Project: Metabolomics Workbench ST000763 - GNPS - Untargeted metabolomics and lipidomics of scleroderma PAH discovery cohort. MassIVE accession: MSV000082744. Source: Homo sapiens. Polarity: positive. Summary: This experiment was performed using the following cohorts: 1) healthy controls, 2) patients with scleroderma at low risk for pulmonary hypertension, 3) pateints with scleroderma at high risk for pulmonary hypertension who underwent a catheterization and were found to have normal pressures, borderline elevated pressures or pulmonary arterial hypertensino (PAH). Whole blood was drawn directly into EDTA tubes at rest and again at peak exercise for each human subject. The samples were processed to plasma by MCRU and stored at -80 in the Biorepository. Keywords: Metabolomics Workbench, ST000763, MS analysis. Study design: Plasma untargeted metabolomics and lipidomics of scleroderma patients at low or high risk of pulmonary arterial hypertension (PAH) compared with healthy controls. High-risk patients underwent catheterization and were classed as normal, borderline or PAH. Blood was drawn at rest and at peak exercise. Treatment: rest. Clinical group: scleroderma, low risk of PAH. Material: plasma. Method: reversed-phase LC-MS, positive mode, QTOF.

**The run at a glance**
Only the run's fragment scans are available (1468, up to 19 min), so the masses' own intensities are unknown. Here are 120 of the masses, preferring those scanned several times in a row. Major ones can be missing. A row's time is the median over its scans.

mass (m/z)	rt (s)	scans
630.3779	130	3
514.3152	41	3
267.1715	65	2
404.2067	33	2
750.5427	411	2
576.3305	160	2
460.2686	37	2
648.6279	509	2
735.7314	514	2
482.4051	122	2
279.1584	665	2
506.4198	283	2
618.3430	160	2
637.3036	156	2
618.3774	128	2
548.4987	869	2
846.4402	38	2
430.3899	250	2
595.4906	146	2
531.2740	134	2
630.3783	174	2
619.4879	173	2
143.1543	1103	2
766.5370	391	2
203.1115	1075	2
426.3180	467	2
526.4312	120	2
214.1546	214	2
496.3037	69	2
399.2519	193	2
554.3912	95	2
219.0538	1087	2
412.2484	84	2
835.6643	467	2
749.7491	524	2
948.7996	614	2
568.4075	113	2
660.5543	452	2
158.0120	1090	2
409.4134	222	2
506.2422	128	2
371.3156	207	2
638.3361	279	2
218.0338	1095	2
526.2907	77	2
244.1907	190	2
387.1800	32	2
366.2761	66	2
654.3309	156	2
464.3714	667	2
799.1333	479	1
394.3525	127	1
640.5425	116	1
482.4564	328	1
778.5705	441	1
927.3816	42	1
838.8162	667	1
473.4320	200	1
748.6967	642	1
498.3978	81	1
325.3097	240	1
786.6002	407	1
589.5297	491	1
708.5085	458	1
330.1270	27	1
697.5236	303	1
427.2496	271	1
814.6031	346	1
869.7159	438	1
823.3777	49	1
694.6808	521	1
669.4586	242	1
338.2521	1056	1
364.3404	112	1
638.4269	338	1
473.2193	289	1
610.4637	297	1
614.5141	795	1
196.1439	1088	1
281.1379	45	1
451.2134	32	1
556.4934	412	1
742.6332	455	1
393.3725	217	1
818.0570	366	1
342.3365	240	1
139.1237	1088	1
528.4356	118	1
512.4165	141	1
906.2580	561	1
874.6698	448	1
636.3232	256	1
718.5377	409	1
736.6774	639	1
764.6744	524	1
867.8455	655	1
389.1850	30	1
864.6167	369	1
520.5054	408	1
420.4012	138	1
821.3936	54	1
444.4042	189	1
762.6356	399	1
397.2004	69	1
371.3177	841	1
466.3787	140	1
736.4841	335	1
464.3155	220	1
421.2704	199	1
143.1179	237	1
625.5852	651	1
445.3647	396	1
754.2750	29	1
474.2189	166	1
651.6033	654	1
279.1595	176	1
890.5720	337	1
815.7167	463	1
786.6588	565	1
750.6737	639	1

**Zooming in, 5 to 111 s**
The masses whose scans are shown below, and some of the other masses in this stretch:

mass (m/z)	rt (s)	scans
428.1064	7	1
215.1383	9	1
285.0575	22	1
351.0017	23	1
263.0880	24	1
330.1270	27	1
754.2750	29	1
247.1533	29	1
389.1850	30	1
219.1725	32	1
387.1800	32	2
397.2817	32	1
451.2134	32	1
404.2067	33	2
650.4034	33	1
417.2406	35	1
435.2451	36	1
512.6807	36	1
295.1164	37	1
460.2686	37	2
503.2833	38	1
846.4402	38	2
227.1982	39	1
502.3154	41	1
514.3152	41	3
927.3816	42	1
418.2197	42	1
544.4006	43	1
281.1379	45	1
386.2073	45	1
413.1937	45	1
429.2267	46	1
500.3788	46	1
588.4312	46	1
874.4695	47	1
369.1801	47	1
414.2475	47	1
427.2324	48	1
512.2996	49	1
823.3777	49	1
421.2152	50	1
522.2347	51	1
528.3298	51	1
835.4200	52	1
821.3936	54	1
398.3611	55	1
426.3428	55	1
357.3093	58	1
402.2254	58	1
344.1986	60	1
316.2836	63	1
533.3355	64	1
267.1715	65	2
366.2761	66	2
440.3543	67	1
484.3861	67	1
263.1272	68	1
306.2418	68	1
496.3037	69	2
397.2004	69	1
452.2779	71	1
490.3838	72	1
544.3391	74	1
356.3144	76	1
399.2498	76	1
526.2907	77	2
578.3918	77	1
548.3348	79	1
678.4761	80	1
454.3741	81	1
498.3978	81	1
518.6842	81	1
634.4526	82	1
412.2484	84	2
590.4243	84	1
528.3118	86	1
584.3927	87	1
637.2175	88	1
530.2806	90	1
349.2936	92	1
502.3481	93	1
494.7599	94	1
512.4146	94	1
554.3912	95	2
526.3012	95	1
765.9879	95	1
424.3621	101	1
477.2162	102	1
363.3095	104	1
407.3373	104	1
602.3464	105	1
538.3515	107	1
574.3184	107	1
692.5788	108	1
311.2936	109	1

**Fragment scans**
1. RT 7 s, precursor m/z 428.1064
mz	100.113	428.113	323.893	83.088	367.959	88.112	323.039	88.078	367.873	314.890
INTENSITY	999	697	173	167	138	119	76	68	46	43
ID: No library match. No confident formula. By mass alone: 100.113 C6H14N+, 88.112 C5H14N+.

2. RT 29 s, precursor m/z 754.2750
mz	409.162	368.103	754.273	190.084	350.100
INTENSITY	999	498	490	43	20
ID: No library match. Ranked ion formulas (unconfirmed): C31H48NO20+, score 0.39.

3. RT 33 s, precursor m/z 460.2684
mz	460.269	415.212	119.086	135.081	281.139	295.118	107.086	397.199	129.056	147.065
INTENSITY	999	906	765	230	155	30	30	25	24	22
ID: Ion formula probably C26H38NO6+.
Peaks: 119.086 C9H11+; 135.081 C9H11O+; 281.139 C15H21O5+; 415.212 C24H31O6+ (loss of C2H7N); 460.269 C26H38NO6+ precursor

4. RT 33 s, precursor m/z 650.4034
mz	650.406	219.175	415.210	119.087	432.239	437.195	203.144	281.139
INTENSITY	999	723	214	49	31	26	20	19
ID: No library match. Ranked ion formulas (unconfirmed): C39H56NO7+, score 0.25. By mass alone: 119.087 C9H11+.

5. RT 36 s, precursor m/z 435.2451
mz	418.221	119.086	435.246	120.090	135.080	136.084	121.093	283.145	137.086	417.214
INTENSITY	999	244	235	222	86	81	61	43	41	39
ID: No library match. Ranked ion formulas (unconfirmed): C18H35N4O8+, score 0.17. Neutral losses: NH3 to 418.221. By mass alone: 119.086 C9H11+.

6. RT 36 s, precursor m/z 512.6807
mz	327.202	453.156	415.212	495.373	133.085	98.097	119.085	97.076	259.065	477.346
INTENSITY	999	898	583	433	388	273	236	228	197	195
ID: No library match. No confident formula. By mass alone: 119.085 C9H11+, 98.097 C6H12N+, 97.076 C5H9N2+.

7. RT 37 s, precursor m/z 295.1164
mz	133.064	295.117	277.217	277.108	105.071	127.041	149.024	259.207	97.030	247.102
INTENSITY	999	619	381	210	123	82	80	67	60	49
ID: C15H19O6+; most likely C15H18O6 as [M+H]+. No structure assigned. A better scan would help confirm this.
Peaks: 105.071 C8H9+; 133.064 C9H9O+; 149.024 C8H5O3+; 277.108 C15H17O5+ (loss of H2O); 295.117 C15H19O6+ precursor

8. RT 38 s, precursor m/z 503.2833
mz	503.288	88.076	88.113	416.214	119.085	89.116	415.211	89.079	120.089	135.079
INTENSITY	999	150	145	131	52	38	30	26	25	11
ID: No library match. No confident formula. By mass alone: 119.085 C9H11+, 88.113 C5H14N+, 88.076 C4H10NO+.

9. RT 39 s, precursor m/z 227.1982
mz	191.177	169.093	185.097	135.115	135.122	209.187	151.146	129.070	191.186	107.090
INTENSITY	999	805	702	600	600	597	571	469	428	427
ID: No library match. No confident formula.

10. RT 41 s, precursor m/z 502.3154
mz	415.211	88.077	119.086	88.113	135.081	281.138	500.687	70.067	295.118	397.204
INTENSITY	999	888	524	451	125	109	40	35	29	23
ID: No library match. Ranked ion formulas (unconfirmed): C29H44NO6+, score 0.68. If C29H44NO6+: fragments: 415.211 C24H31O6+, 281.138 C15H21O5+, 135.081 C9H11O+, 119.086 C9H11+.

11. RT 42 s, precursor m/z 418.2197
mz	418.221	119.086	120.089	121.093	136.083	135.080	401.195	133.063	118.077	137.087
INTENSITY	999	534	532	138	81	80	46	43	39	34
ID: Ion formula probably C23H32NO6+. The call may need more than this one scan.

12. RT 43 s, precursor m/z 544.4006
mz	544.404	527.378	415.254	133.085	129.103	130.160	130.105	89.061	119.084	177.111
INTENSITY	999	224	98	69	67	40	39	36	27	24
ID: Ion formula probably C26H58NO10+. The call may need more than this one scan.
Peaks: 89.061 C4H9O2+; 415.254 C18H39O10+; 527.378 C26H55O10+ (loss of NH3); 544.404 C26H58NO10+ precursor

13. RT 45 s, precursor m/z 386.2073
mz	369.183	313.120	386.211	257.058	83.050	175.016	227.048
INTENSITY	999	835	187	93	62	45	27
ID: Ion formula probably C19H33NO5P+.
Peaks: 83.050 C5H7O+; 175.016 C6H8O4P+; 257.058 C11H14O5P+; 313.120 C15H22O5P+ (loss of C4H11N); 369.183 C19H30O5P+ (loss of NH3); 386.211 C19H33NO5P+ precursor

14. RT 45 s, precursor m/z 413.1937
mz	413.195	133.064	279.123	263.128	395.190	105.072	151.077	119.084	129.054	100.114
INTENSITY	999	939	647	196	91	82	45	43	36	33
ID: C24H29O6+; most likely C24H28O6 as [M+H]+. No structure assigned.
Peaks: 133.064 C9H9O+; 151.077 C9H11O2+; 263.128 C15H19O4+; 279.123 C15H19O5+; 413.195 C24H29O6+ precursor

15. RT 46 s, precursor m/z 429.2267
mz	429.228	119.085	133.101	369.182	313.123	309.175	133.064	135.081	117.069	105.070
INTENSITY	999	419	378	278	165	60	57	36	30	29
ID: C25H33O6+; most likely C25H32O6 as [M+H]+. No structure assigned.
Chance of each structure for C25H32O6 [M+H]+: Cc1ccc(C2OC3COC(c4ccc(C(C)C)cc4)OC3C(C(O)CO)O2)cc1C 0.12; Cc1ccc(C2OCC3OC(c4ccc(C(C)C)cc4)OC(C(O)CO)C3O2)cc1C 0.06; none of these 0.82
Peaks: 105.070 C8H9+; 119.085 C9H11+; 133.064 C9H9O+; 133.101 C10H13+; 135.081 C9H11O+; 313.123 C22H17O2+; 429.228 C25H33O6+ precursor

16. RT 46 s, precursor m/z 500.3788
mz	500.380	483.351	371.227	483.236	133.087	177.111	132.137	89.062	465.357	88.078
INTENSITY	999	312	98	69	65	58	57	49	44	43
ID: Ion formula probably C24H54NO9+. The call may need more than this one scan.
Peaks: 133.087 C6H13O3+; 371.227 C16H35O9+; 483.351 C24H51O9+ (loss of NH3); 500.380 C24H54NO9+ precursor

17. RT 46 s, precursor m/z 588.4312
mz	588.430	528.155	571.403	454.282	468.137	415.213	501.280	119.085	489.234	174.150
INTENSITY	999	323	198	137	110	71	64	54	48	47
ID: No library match. No confident formula. By mass alone: 119.085 C9H11+.

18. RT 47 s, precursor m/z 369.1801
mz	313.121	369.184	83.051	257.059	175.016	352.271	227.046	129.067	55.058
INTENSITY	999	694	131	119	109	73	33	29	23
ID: Ion formula probably C21H25N2O4+.
Peaks: 313.121 C17H17N2O4+ (loss of C4H8); 369.184 C21H25N2O4+ precursor

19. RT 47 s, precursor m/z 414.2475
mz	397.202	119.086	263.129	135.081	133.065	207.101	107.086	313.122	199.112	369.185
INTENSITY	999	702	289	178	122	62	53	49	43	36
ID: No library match. No confident formula. By mass alone: 119.086 C9H11+, 107.086 C8H11+.

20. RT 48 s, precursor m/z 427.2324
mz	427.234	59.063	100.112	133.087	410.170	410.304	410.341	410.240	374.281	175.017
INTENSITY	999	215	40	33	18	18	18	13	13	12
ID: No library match. No confident formula. By mass alone: 133.087 C6H13O3+, 100.112 C6H14N+. Possible markers: 133.087 (polyethylene glycol unit).

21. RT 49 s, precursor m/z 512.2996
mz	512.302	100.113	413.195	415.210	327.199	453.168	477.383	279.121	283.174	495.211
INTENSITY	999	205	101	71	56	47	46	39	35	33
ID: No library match. No confident formula. By mass alone: 100.113 C6H14N+.

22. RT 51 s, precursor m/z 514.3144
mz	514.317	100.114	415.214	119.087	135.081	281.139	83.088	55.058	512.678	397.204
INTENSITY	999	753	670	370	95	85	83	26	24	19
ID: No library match. No confident formula. By mass alone: 135.081 C9H11O+, 119.087 C9H11+.

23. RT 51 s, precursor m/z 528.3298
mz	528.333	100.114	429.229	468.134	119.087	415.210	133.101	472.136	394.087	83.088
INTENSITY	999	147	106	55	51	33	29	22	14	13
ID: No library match. No confident formula. By mass alone: 133.101 C10H13+, 119.087 C9H11+.

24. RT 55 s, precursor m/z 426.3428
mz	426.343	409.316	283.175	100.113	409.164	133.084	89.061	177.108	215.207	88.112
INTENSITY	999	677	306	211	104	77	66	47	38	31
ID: Composition C21H48NO7+; not identified further.
Peaks: 89.061 C4H9O2+; 283.175 C12H27O7+; 409.316 C21H45O7+ (loss of NH3); 426.343 C21H48NO7+ precursor

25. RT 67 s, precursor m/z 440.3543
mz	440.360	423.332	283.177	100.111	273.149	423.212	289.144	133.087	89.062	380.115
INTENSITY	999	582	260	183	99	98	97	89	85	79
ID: Composition C22H50NO7+; not identified further.
Peaks: 133.087 C6H13O3+; 283.177 C12H27O7+; 423.332 C22H47O7+ (loss of NH3); 440.360 C22H50NO7+ precursor

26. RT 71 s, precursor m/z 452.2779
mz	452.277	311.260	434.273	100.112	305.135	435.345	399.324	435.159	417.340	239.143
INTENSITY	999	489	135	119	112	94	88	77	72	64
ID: [M+H]+ of LPE 16:1, C21H42NO7P (rule-based lipid annotation).
Peaks: 100.112 C6H14N+; 239.143 C17H19O+; 311.260 C19H35O3+; 452.277 C21H43NO7P+ precursor

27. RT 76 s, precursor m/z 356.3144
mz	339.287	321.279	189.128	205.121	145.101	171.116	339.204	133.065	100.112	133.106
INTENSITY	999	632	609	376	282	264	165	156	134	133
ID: Ion formula probably C21H42NO3+.

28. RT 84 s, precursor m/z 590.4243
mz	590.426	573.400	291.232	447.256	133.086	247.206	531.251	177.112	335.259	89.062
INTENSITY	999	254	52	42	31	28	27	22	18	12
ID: C31H60NO9+; most likely C31H56O9 as [M+NH4]+. No structure assigned. Likely class: Phenol ethers.
Chance of each structure for C31H56O9 [M+NH4]+: CCCCCCCCCc1ccc(OCCOCCOCCOCCOCCOCCOCCOCCO)cc1 0.43; CCCCCCC(C)(C)c1ccc(OCCOCCOCCOCCOCCOCCOCCOCCO)cc1 0.11; CCCCC(CCCC)c1ccc(OCCOCCOCCOCCOCCOCCOCCOCCO)cc1 0.04; CCC(C)CCC(CC)c1ccc(OCCOCCOCCOCCOCCOCCOCCOCCO)cc1 0.04; none of these 0.38
Peaks: 247.206 C17H27O+; 291.232 C19H31O2+; 573.400 C31H57O9+ (loss of NH3); 590.426 C31H60NO9+ precursor

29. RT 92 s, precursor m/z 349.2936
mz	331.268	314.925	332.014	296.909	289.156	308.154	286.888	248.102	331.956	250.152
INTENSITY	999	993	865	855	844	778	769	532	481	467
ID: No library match. No confident formula.

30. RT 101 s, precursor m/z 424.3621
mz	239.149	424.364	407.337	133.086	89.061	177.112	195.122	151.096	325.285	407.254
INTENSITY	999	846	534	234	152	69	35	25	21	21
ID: Likely Laureth-5, CCCCCCCCCCCCOCCOCCOCCOCCOCCO or a close isomer (C22H46O6, [M+NH4]+).
Peaks: 239.149 C10H23O6+; 407.337 C22H47O6+ (loss of NH3); 424.364 C22H50NO6+ precursor

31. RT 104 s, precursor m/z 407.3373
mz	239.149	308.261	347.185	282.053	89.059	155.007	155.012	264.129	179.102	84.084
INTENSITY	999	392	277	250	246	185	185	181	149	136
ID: Appears at about the same time as scan 30, and together they fit one molecule, C22H46O6, as [M+NH4]+ there and [M+H]+ here. That would make the ion C22H47O6+.

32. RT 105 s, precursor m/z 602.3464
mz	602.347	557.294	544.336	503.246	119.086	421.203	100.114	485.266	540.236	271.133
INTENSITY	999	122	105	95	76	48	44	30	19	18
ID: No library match. No confident formula. Neutral losses: C2H7N to 557.294. By mass alone: 119.086 C9H11+.

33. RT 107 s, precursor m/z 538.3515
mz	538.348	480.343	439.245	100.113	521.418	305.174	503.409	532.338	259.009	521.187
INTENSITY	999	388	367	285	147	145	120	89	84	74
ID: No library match. No confident formula. By mass alone: 100.113 C6H14N+.

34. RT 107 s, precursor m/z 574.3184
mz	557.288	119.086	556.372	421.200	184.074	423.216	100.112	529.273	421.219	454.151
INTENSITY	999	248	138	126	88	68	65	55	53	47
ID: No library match. No confident formula. By mass alone: 119.086 C9H11+, 100.112 C6H14N+.

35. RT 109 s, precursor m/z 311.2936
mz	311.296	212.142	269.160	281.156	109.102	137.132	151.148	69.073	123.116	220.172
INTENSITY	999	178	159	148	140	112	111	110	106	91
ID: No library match. No confident formula. By mass alone: 151.148 C11H19+, 137.132 C10H17+, 109.102 C8H13+.

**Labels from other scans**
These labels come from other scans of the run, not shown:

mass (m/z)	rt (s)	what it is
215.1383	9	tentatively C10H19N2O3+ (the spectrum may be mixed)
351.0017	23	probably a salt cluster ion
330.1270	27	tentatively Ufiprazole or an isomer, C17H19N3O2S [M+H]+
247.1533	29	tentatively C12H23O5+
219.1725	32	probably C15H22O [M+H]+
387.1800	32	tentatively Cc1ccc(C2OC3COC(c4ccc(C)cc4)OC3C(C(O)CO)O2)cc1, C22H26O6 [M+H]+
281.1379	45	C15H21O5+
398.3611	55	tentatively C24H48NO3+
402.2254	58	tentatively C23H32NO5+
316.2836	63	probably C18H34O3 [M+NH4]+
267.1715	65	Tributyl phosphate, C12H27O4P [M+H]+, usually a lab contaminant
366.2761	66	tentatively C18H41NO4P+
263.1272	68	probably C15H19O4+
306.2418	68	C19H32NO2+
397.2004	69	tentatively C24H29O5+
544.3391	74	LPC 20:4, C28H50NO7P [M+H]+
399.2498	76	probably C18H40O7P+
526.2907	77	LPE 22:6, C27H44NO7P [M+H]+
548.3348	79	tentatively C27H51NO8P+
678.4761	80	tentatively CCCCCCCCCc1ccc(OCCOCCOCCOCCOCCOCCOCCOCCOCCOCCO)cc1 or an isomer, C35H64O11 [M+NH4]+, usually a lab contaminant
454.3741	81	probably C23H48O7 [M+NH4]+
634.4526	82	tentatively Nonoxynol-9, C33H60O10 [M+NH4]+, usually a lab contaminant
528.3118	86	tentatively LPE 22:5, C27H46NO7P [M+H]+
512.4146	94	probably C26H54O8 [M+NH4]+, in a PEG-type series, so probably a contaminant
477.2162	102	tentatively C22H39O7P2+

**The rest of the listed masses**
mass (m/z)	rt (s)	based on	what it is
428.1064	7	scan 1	not assigned
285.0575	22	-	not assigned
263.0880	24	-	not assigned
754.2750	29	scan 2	not assigned
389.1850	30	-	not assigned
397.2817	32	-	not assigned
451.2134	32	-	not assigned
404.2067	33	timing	probably [M+NH4]+ of the molecule that gives 387.1800 (C22H26O6)
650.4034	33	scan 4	not assigned
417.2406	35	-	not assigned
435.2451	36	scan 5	not assigned
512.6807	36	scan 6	not assigned
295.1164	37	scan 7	probably C15H18O6 [M+H]+
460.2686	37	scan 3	tentatively C26H38NO6+
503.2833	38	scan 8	not assigned
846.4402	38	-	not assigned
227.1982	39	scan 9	not assigned
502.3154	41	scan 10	not assigned
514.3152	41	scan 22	not assigned
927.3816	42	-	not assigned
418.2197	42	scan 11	tentatively C23H32NO6+
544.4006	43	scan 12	tentatively C26H58NO10+
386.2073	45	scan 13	tentatively C19H33NO5P+
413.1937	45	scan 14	probably C24H28O6 [M+H]+
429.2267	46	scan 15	probably C25H32O6 [M+H]+
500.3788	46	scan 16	tentatively C24H54NO9+
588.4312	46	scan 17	not assigned
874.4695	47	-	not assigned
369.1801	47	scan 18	tentatively C21H25N2O4+
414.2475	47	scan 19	not assigned
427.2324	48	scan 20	not assigned
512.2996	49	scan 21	not assigned
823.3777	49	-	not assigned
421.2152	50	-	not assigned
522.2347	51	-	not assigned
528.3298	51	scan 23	not assigned
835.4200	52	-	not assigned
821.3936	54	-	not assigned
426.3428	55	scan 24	C21H48NO7+
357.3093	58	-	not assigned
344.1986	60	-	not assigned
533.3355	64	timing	probably [2M+H]+ of the molecule that gives 267.1715 (Tributyl phosphate), usually a lab contaminant
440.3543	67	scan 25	C22H50NO7+
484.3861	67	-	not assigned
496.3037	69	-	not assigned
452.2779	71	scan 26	LPE 16:1, C21H42NO7P [M+H]+
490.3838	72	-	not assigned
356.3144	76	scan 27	tentatively C21H42NO3+
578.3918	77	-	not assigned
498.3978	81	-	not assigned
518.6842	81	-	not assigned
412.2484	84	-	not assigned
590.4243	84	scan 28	probably C31H56O9 [M+NH4]+
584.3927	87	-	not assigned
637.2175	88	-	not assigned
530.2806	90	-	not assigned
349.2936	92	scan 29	not assigned
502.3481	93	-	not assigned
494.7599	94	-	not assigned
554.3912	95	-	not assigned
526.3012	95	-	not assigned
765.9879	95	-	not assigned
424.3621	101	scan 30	likely Laureth-5 or an isomer, C22H46O6 [M+NH4]+, usually a lab contaminant
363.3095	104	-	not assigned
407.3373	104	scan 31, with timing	probably [M+H]+ of the molecule that gives 424.3621 (likely Laureth-5 or an isomer), usually a lab contaminant
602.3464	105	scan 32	not assigned
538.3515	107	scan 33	not assigned
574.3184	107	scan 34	not assigned
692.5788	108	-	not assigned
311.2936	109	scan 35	not assigned

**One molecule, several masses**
- At 32 s, 2 masses probably come from one molecule, tentatively Cc1ccc(C2OC3COC(c4ccc(C)cc4)OC3C(C(O)CO)O2)cc1 (C22H26O6): 387.1800 [M+H]+ and 404.2067 [M+NH4]+.
- At 65 s, 2 masses probably come from one molecule, Tributyl phosphate (C12H27O4P), usually a lab contaminant: 267.1715 [M+H]+ and 533.3355 [2M+H]+.
- At 101 s, 2 masses probably come from one molecule, likely Laureth-5 or an isomer (C22H46O6), usually a lab contaminant: 424.3621 [M+NH4]+ and 407.3373 [M+H]+.